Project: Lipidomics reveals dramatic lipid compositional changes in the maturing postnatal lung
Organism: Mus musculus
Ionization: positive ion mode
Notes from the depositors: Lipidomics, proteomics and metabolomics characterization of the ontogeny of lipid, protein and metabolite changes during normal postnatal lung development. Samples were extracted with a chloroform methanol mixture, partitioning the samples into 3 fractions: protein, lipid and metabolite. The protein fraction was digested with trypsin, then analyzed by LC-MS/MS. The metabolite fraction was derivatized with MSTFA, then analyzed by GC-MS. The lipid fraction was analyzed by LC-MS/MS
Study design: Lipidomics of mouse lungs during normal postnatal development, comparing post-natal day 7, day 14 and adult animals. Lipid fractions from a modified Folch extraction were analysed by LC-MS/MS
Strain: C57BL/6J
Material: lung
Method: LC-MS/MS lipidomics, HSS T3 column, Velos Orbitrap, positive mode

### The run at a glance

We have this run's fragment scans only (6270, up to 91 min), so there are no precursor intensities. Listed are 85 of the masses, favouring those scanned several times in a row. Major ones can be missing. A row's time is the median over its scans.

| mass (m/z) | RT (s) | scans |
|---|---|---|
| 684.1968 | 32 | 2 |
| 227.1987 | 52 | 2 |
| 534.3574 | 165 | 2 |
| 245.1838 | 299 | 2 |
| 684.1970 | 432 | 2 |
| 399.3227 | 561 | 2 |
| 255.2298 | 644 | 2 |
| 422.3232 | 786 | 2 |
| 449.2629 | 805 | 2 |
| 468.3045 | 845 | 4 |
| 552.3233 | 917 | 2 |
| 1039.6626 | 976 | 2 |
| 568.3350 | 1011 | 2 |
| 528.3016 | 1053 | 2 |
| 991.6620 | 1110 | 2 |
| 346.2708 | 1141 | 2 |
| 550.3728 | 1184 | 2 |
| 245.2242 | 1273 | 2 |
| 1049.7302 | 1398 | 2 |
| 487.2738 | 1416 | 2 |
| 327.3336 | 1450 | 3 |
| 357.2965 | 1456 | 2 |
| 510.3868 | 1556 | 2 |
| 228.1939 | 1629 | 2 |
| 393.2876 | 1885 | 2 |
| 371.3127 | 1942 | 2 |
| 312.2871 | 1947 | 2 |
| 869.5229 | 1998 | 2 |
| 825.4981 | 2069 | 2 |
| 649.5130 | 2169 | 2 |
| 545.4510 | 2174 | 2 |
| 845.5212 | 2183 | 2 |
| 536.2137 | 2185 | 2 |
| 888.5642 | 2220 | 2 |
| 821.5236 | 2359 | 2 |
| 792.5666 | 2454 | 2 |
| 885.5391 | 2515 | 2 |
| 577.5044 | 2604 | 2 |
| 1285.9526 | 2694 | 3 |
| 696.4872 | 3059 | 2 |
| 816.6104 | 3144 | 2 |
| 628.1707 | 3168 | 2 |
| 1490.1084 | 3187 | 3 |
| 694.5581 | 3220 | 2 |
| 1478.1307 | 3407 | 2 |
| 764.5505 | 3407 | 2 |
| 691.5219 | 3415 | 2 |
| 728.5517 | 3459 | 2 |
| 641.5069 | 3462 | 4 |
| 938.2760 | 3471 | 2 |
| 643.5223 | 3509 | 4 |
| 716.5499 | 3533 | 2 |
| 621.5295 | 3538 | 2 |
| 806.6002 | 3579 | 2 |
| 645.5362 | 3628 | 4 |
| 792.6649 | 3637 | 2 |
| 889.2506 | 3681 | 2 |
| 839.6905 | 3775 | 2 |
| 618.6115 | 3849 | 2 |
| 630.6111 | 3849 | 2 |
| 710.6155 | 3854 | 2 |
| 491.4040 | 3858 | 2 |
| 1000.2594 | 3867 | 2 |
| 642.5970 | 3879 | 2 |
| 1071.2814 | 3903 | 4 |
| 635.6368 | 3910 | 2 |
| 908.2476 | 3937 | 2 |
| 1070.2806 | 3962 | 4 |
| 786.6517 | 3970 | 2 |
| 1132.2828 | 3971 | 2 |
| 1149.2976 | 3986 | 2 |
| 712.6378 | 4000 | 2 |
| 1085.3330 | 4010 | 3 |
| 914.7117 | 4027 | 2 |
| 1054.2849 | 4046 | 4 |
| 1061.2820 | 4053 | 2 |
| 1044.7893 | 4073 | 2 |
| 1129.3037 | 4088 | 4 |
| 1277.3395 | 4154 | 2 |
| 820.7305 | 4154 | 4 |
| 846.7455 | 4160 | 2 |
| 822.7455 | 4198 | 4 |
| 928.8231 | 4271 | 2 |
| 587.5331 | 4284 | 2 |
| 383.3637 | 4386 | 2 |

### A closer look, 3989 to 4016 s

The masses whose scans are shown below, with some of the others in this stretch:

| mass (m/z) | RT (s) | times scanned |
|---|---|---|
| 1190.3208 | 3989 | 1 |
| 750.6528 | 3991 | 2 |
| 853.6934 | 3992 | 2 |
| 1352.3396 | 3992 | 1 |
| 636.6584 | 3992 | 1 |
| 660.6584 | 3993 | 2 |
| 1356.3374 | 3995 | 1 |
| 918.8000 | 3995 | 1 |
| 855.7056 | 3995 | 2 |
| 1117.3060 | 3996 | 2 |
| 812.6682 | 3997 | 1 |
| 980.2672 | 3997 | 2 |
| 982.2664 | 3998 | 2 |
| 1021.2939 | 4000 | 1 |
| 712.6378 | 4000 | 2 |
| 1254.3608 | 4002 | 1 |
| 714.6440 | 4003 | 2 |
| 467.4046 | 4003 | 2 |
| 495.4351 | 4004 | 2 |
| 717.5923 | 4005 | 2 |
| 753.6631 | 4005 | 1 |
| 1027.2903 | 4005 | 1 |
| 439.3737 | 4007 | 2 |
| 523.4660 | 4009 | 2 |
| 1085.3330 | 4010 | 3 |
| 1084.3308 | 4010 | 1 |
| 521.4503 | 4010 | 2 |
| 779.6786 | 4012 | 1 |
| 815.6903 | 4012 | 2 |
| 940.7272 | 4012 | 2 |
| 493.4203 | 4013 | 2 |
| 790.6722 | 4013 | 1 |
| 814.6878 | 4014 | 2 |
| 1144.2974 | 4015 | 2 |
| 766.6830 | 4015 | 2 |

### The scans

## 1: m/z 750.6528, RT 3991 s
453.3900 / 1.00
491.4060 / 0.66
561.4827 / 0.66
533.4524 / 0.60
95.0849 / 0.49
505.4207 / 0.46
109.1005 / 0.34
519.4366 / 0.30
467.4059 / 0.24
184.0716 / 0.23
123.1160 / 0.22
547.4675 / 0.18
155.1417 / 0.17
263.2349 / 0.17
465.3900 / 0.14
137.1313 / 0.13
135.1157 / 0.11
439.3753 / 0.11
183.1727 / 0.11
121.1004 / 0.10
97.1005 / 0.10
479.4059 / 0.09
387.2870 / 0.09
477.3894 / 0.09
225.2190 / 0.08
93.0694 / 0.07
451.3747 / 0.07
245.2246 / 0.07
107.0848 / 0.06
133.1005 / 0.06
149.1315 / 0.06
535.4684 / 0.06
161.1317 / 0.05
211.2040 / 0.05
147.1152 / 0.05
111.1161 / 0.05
Level 3: TG 43:2 | C46H84O6 | [M+NH4]+. Only the total of carbons and double bonds is known.
Peak formulas, by exact mass:
  561.4827: C36H65O4+
  547.4675: C35H63O4+
  535.4684: C34H63O4+
  533.4524: C34H61O4+
  519.4366: C33H59O4+
  505.4207: C32H57O4+
  491.4060: C31H55O4+
  479.4059: C30H55O4+
  477.3894: C30H53O4+
  467.4059: C29H55O4+
  465.3900: C29H53O4+
  453.3900: C28H53O4+
  451.3747: C28H51O4+
  439.3753: C27H51O4+
  387.2870: C25H39O3+
  263.2349: C18H31O+
  245.2246: C18H29+
  225.2190: C15H29O+
  211.2040: C14H27O+
  183.1727: C12H23O+
  161.1317: C12H17+
  155.1417: C10H19O+
  149.1315: C11H17+
  147.1152: C11H15+
  137.1313: C10H17+
  135.1157: C10H15+
  133.1005: C10H13+
  123.1160: C9H15+
  121.1004: C9H13+
  111.1161: C8H15+
  109.1005: C8H13+
  107.0848: C8H11+
  97.1005: C7H13+
  95.0849: C7H11+
  93.0694: C7H9+

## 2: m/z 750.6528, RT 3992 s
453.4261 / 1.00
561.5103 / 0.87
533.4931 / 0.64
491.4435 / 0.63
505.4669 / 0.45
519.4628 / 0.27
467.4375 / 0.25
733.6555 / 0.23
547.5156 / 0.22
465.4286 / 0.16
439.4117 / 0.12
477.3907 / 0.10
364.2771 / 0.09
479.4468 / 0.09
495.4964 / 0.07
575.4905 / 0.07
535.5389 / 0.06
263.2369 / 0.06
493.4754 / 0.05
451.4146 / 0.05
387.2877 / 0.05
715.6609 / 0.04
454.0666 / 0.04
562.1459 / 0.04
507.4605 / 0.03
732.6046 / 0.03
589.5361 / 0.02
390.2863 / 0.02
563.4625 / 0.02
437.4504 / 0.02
Tentative composition C46H88NO6+.

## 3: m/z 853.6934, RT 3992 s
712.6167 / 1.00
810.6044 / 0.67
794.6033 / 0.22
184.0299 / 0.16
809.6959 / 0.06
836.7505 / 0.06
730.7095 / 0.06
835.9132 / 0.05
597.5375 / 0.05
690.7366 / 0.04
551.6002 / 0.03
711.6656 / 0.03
Tentative composition C53H93N2O6+. This ion alone may not settle the call.
Peak formulas, by exact mass:
  712.6167: C46H82NO4+

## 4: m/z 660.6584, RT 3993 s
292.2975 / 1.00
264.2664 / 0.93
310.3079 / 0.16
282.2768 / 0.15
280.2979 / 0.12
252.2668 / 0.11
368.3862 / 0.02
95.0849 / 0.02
Cer 44:1;O2, C44H87NO3, [M+H-H2O]+; ceramide by its class-specific fragments.
Peak formulas, by exact mass:
  310.3079: C20H40NO+
  292.2975: C20H38N+
  282.2768: C18H36NO+
  280.2979: C19H38N+
  264.2664: C18H34N+
  252.2668: C17H34N+

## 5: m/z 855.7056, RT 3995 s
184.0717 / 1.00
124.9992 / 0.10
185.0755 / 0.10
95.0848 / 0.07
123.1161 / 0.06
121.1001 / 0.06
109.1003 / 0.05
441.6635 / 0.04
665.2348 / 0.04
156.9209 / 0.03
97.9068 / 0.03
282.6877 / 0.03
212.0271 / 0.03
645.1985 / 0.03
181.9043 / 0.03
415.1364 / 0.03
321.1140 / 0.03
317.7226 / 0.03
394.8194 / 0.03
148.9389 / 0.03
Small ions: 123.1161 C9H15+, 121.1001 C9H13+, 95.0848 C7H11+. No formula scored well. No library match.

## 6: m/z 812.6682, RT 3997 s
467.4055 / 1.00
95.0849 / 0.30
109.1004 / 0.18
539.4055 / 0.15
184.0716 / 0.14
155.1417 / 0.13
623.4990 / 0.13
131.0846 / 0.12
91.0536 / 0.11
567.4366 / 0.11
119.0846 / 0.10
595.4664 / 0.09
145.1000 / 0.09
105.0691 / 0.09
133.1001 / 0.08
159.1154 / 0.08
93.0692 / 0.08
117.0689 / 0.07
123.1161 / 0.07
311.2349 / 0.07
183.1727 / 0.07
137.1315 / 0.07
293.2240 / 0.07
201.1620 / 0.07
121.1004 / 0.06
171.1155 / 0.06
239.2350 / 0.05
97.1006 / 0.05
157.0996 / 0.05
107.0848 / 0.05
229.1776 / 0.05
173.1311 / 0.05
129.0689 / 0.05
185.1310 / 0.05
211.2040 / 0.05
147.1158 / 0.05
Lipid: TG 48:6 (C51H86O6, [M+NH4]+). Sum composition; the individual chains are not resolved.
Peak formulas, by exact mass:
  623.4990: C41H67O4+
  595.4664: C39H63O4+
  567.4366: C37H59O4+
  539.4055: C35H55O4+
  467.4055: C29H55O4+
  311.2349: C22H31O+
  293.2240: C22H29+
  239.2350: C16H31O+
  229.1776: C13H25O3+
  211.2040: C14H27O+
  201.1620: C15H21+
  185.1310: C14H17+
  183.1727: C12H23O+
  173.1311: C13H17+
  171.1155: C13H15+
  159.1154: C12H15+
  157.0996: C12H13+
  155.1417: C10H19O+
  147.1158: C11H15+
  145.1000: C11H13+
  137.1315: C10H17+
  133.1001: C10H13+
  131.0846: C10H11+
  129.0689: C10H9+
  123.1161: C9H15+
  121.1004: C9H13+
  119.0846: C9H11+
  117.0689: C9H9+
  109.1004: C8H13+
  107.0848: C8H11+
  105.0691: C8H9+
  97.1006: C7H13+
  95.0849: C7H11+
  93.0692: C7H9+
  91.0536: C7H7+

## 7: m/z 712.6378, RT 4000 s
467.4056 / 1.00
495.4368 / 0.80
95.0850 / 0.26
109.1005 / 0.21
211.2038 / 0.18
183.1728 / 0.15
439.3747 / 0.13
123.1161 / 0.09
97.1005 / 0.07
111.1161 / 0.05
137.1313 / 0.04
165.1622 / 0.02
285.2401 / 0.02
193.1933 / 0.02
triacylglycerol; TG 40:0; C43H82O6; [M+NH4]+.
Peak formulas, by exact mass:
  495.4368: C31H59O4+
  467.4056: C29H55O4+
  439.3747: C27H51O4+
  211.2038: C14H27O+
  183.1728: C12H23O+
  137.1313: C10H17+
  123.1161: C9H15+
  111.1161: C8H15+
  109.1005: C8H13+
  97.1005: C7H13+
  95.0850: C7H11+

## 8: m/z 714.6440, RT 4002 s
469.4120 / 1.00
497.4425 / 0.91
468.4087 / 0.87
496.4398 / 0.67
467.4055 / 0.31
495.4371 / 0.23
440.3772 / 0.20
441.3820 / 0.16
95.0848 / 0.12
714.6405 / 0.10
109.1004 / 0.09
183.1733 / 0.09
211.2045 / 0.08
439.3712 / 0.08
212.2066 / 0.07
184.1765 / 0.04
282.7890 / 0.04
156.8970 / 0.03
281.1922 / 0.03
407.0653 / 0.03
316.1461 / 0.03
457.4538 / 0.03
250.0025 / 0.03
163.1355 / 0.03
Small ions: 109.1004 C8H13+, 95.0848 C7H11+. No formula scored well. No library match.

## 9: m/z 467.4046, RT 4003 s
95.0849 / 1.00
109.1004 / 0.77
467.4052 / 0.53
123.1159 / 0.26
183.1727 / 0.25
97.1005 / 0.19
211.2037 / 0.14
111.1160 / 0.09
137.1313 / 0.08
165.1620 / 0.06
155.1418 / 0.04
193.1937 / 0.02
Tentative composition C29H55O4+. Class: Glycerolipids.
Peak formulas, by exact mass:
  467.4052: precursor
  211.2037: C14H27O+
  183.1727: C12H23O+
  165.1620: C12H21+
  137.1313: C10H17+
  123.1159: C9H15+
  111.1160: C8H15+
  109.1004: C8H13+
  97.1005: C7H13+
  95.0849: C7H11+

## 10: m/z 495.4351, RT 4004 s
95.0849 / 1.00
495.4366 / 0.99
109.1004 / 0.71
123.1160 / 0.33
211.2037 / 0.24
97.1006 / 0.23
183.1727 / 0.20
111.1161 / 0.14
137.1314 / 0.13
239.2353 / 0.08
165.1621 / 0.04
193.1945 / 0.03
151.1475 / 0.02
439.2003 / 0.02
Tentative composition C31H59O4+.
Peak formulas, by exact mass:
  495.4366: precursor
  239.2353: C16H31O+
  211.2037: C14H27O+
  183.1727: C12H23O+
  137.1314: C10H17+
  123.1160: C9H15+
  111.1161: C8H15+
  109.1004: C8H13+
  97.1006: C7H13+
  95.0849: C7H11+

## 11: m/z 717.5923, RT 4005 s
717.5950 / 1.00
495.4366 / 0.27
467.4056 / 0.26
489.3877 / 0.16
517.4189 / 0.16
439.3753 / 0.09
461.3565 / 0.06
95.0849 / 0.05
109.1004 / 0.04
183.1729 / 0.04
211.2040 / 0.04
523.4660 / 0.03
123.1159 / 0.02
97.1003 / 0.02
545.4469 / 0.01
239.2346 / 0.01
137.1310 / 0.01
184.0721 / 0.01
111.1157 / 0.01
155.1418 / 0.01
Elutes with scan 7, and the two masses fit one molecule, C43H82O6, as [M+NH4]+ there and [M+Na]+ here. The ion is then C43H82NaO6+.
Peak formulas, by exact mass:
  717.5950: precursor
  523.4660: C31H64NaO4+
  517.4189: C31H58NaO4+
  495.4366: C31H59O4+
  489.3877: C29H54NaO4+
  467.4056: C29H55O4+
  461.3565: C27H50NaO4+
  439.3753: C27H51O4+
  211.2040: C14H27O+
  183.1729: C12H23O+
  123.1159: C9H15+
  109.1004: C8H13+
  97.1003: C7H13+
  95.0849: C7H11+

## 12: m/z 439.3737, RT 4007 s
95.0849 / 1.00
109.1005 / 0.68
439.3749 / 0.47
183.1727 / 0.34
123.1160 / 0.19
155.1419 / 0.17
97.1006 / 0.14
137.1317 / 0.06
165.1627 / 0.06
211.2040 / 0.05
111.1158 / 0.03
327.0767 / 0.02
Tentative composition C27H51O4+.
Peak formulas, by exact mass:
  439.3749: precursor
  211.2040: C14H27O+
  183.1727: C12H23O+
  165.1627: C12H21+
  155.1419: C10H19O+
  137.1317: C10H17+
  123.1160: C9H15+
  109.1005: C8H13+
  97.1006: C7H13+
  95.0849: C7H11+

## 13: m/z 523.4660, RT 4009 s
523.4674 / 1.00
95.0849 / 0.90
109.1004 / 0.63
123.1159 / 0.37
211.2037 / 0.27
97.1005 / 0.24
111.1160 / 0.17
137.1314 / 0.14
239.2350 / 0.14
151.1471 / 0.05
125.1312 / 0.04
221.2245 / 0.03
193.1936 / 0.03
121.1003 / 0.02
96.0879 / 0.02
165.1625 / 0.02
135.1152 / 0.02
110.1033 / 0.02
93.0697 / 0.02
Tentative composition C33H63O4+.
Peak formulas, by exact mass:
  523.4674: precursor
  239.2350: C16H31O+
  211.2037: C14H27O+
  151.1471: C11H19+
  137.1314: C10H17+
  123.1159: C9H15+
  111.1160: C8H15+
  109.1004: C8H13+
  97.1005: C7H13+
  95.0849: C7H11+

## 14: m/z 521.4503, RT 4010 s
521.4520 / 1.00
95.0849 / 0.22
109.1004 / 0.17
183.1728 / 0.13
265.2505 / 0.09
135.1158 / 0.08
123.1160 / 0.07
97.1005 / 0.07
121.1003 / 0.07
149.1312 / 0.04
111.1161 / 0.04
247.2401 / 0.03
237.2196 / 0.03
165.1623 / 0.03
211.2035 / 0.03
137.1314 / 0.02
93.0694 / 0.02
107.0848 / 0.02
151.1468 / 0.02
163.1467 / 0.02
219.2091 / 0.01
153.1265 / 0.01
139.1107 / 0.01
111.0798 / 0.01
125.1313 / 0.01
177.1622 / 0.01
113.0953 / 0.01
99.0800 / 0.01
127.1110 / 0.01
C33H61O4+; most likely C33H62O5 as [M+H-H2O]+. No structure assigned.
Peak formulas, by exact mass:
  521.4520: precursor
  265.2505: C18H33O+
  247.2401: C18H31+
  237.2196: C16H29O+
  219.2091: C16H27+
  211.2035: C14H27O+
  183.1728: C12H23O+
  165.1623: C12H21+
  163.1467: C12H19+
  153.1265: C10H17O+
  151.1468: C11H19+
  149.1312: C11H17+
  139.1107: C9H15O+
  137.1314: C10H17+
  135.1158: C10H15+
  123.1160: C9H15+
  121.1003: C9H13+
  111.1161: C8H15+
  109.1004: C8H13+
  107.0848: C8H11+
  97.1005: C7H13+
  95.0849: C7H11+
  93.0694: C7H9+

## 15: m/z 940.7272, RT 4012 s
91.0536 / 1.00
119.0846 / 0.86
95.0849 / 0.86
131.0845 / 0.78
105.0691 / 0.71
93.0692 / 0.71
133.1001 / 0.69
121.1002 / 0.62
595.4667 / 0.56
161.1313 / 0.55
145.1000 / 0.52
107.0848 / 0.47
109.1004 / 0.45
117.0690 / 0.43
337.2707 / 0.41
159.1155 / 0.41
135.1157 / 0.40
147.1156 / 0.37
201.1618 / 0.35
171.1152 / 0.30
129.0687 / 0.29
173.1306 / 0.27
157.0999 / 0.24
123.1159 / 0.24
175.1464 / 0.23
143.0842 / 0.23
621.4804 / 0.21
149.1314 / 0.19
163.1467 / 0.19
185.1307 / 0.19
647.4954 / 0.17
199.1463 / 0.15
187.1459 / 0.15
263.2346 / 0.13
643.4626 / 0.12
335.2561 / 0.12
triacylglycerol; TG 58:12; C61H94O6; [M+NH4]+.
Peak formulas, by exact mass:
  595.4667: C39H63O4+
  337.2707: C21H37O3+
  335.2561: C21H35O3+
  263.2346: C18H31O+
  201.1618: C15H21+
  199.1463: C15H19+
  187.1459: C14H19+
  185.1307: C14H17+
  175.1464: C13H19+
  173.1306: C13H17+
  171.1152: C13H15+
  163.1467: C12H19+
  161.1313: C12H17+
  159.1155: C12H15+
  157.0999: C12H13+
  149.1314: C11H17+
  147.1156: C11H15+
  145.1000: C11H13+
  143.0842: C11H11+
  135.1157: C10H15+
  133.1001: C10H13+
  131.0845: C10H11+
  129.0687: C10H9+
  123.1159: C9H15+
  121.1002: C9H13+
  119.0846: C9H11+
  117.0690: C9H9+
  109.1004: C8H13+
  107.0848: C8H11+
  105.0691: C8H9+
  95.0849: C7H11+
  93.0692: C7H9+
  91.0536: C7H7+

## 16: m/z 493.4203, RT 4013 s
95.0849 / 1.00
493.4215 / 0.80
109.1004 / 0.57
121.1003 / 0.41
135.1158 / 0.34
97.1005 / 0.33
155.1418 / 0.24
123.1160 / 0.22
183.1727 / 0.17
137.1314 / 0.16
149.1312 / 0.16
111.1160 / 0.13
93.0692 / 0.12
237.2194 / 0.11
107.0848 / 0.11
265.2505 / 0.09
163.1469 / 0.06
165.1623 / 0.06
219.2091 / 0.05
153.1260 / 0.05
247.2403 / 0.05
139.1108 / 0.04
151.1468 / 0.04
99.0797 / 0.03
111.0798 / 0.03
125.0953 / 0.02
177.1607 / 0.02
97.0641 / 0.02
Ion formula C31H57O4+; adduct and structure open.
Peak formulas, by exact mass:
  493.4215: precursor
  265.2505: C18H33O+
  247.2403: C18H31+
  237.2194: C16H29O+
  219.2091: C16H27+
  183.1727: C12H23O+
  165.1623: C12H21+
  163.1469: C12H19+
  155.1418: C10H19O+
  153.1260: C10H17O+
  149.1312: C11H17+
  139.1108: C9H15O+
  137.1314: C10H17+
  135.1158: C10H15+
  123.1160: C9H15+
  121.1003: C9H13+
  111.1160: C8H15+
  109.1004: C8H13+
  107.0848: C8H11+
  97.1005: C7H13+
  95.0849: C7H11+
  93.0692: C7H9+

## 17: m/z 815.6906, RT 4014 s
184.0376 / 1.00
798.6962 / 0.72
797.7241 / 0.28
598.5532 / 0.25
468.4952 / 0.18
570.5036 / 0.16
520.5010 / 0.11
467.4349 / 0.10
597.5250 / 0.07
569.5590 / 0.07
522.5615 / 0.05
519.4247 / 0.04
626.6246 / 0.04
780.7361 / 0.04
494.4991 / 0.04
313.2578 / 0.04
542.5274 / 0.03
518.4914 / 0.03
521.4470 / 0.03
Tentative composition C51H92NO6+. The selected precursor is its M+1 isotope peak.

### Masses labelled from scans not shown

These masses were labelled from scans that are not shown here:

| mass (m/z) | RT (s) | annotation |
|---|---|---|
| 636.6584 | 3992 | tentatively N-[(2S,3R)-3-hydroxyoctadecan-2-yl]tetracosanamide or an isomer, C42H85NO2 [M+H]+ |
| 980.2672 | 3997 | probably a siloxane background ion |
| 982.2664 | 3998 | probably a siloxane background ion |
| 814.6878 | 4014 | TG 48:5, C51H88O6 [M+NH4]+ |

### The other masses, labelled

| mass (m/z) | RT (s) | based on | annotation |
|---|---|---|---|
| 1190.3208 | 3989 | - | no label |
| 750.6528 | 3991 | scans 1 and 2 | TG 43:2, C46H84O6 [M+NH4]+ |
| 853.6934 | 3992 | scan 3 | tentatively C53H93N2O6+ |
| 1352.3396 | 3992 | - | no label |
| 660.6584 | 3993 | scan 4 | Cer 44:1;O2, C44H87NO3 [M+H-H2O]+ |
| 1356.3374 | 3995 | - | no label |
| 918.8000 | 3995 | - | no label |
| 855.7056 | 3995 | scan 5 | no label |
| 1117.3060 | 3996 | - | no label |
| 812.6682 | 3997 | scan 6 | TG 48:6, C51H86O6 [M+NH4]+ |
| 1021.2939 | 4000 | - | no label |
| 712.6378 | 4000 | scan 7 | TG 40:0, C43H82O6 [M+NH4]+ |
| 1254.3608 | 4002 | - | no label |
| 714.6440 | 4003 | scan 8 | no label |
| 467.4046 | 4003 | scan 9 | tentatively C29H55O4+ |
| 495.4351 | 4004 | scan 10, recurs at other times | tentatively C31H59O4+ (perhaps background, or a peak's tail) |
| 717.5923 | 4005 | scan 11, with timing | probably [M+Na]+ of the molecule that gives 712.6378 (TG 40:0) |
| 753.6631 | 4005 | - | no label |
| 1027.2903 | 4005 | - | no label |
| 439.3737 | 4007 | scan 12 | tentatively C27H51O4+ |
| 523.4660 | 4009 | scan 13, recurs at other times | tentatively C33H63O4+ (perhaps background, or a peak's tail) |
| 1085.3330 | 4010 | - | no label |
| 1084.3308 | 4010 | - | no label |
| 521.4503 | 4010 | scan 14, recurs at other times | probably C33H62O5 [M+H-H2O]+ (perhaps background, or a peak's tail) |
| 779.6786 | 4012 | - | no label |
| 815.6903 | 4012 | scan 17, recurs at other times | perhaps an isotope peak of C51H92NO6+ (perhaps background, or a peak's tail) |
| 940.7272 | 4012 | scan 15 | TG 58:12, C61H94O6 [M+NH4]+ |
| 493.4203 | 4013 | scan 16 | C31H57O4+ |
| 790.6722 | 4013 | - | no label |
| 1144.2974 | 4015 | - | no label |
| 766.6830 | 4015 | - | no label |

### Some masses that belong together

- At 4000 s, 2 masses probably come from one molecule, TG 40:0 (C43H82O6): 712.6378 [M+NH4]+ and 717.5923 [M+Na]+.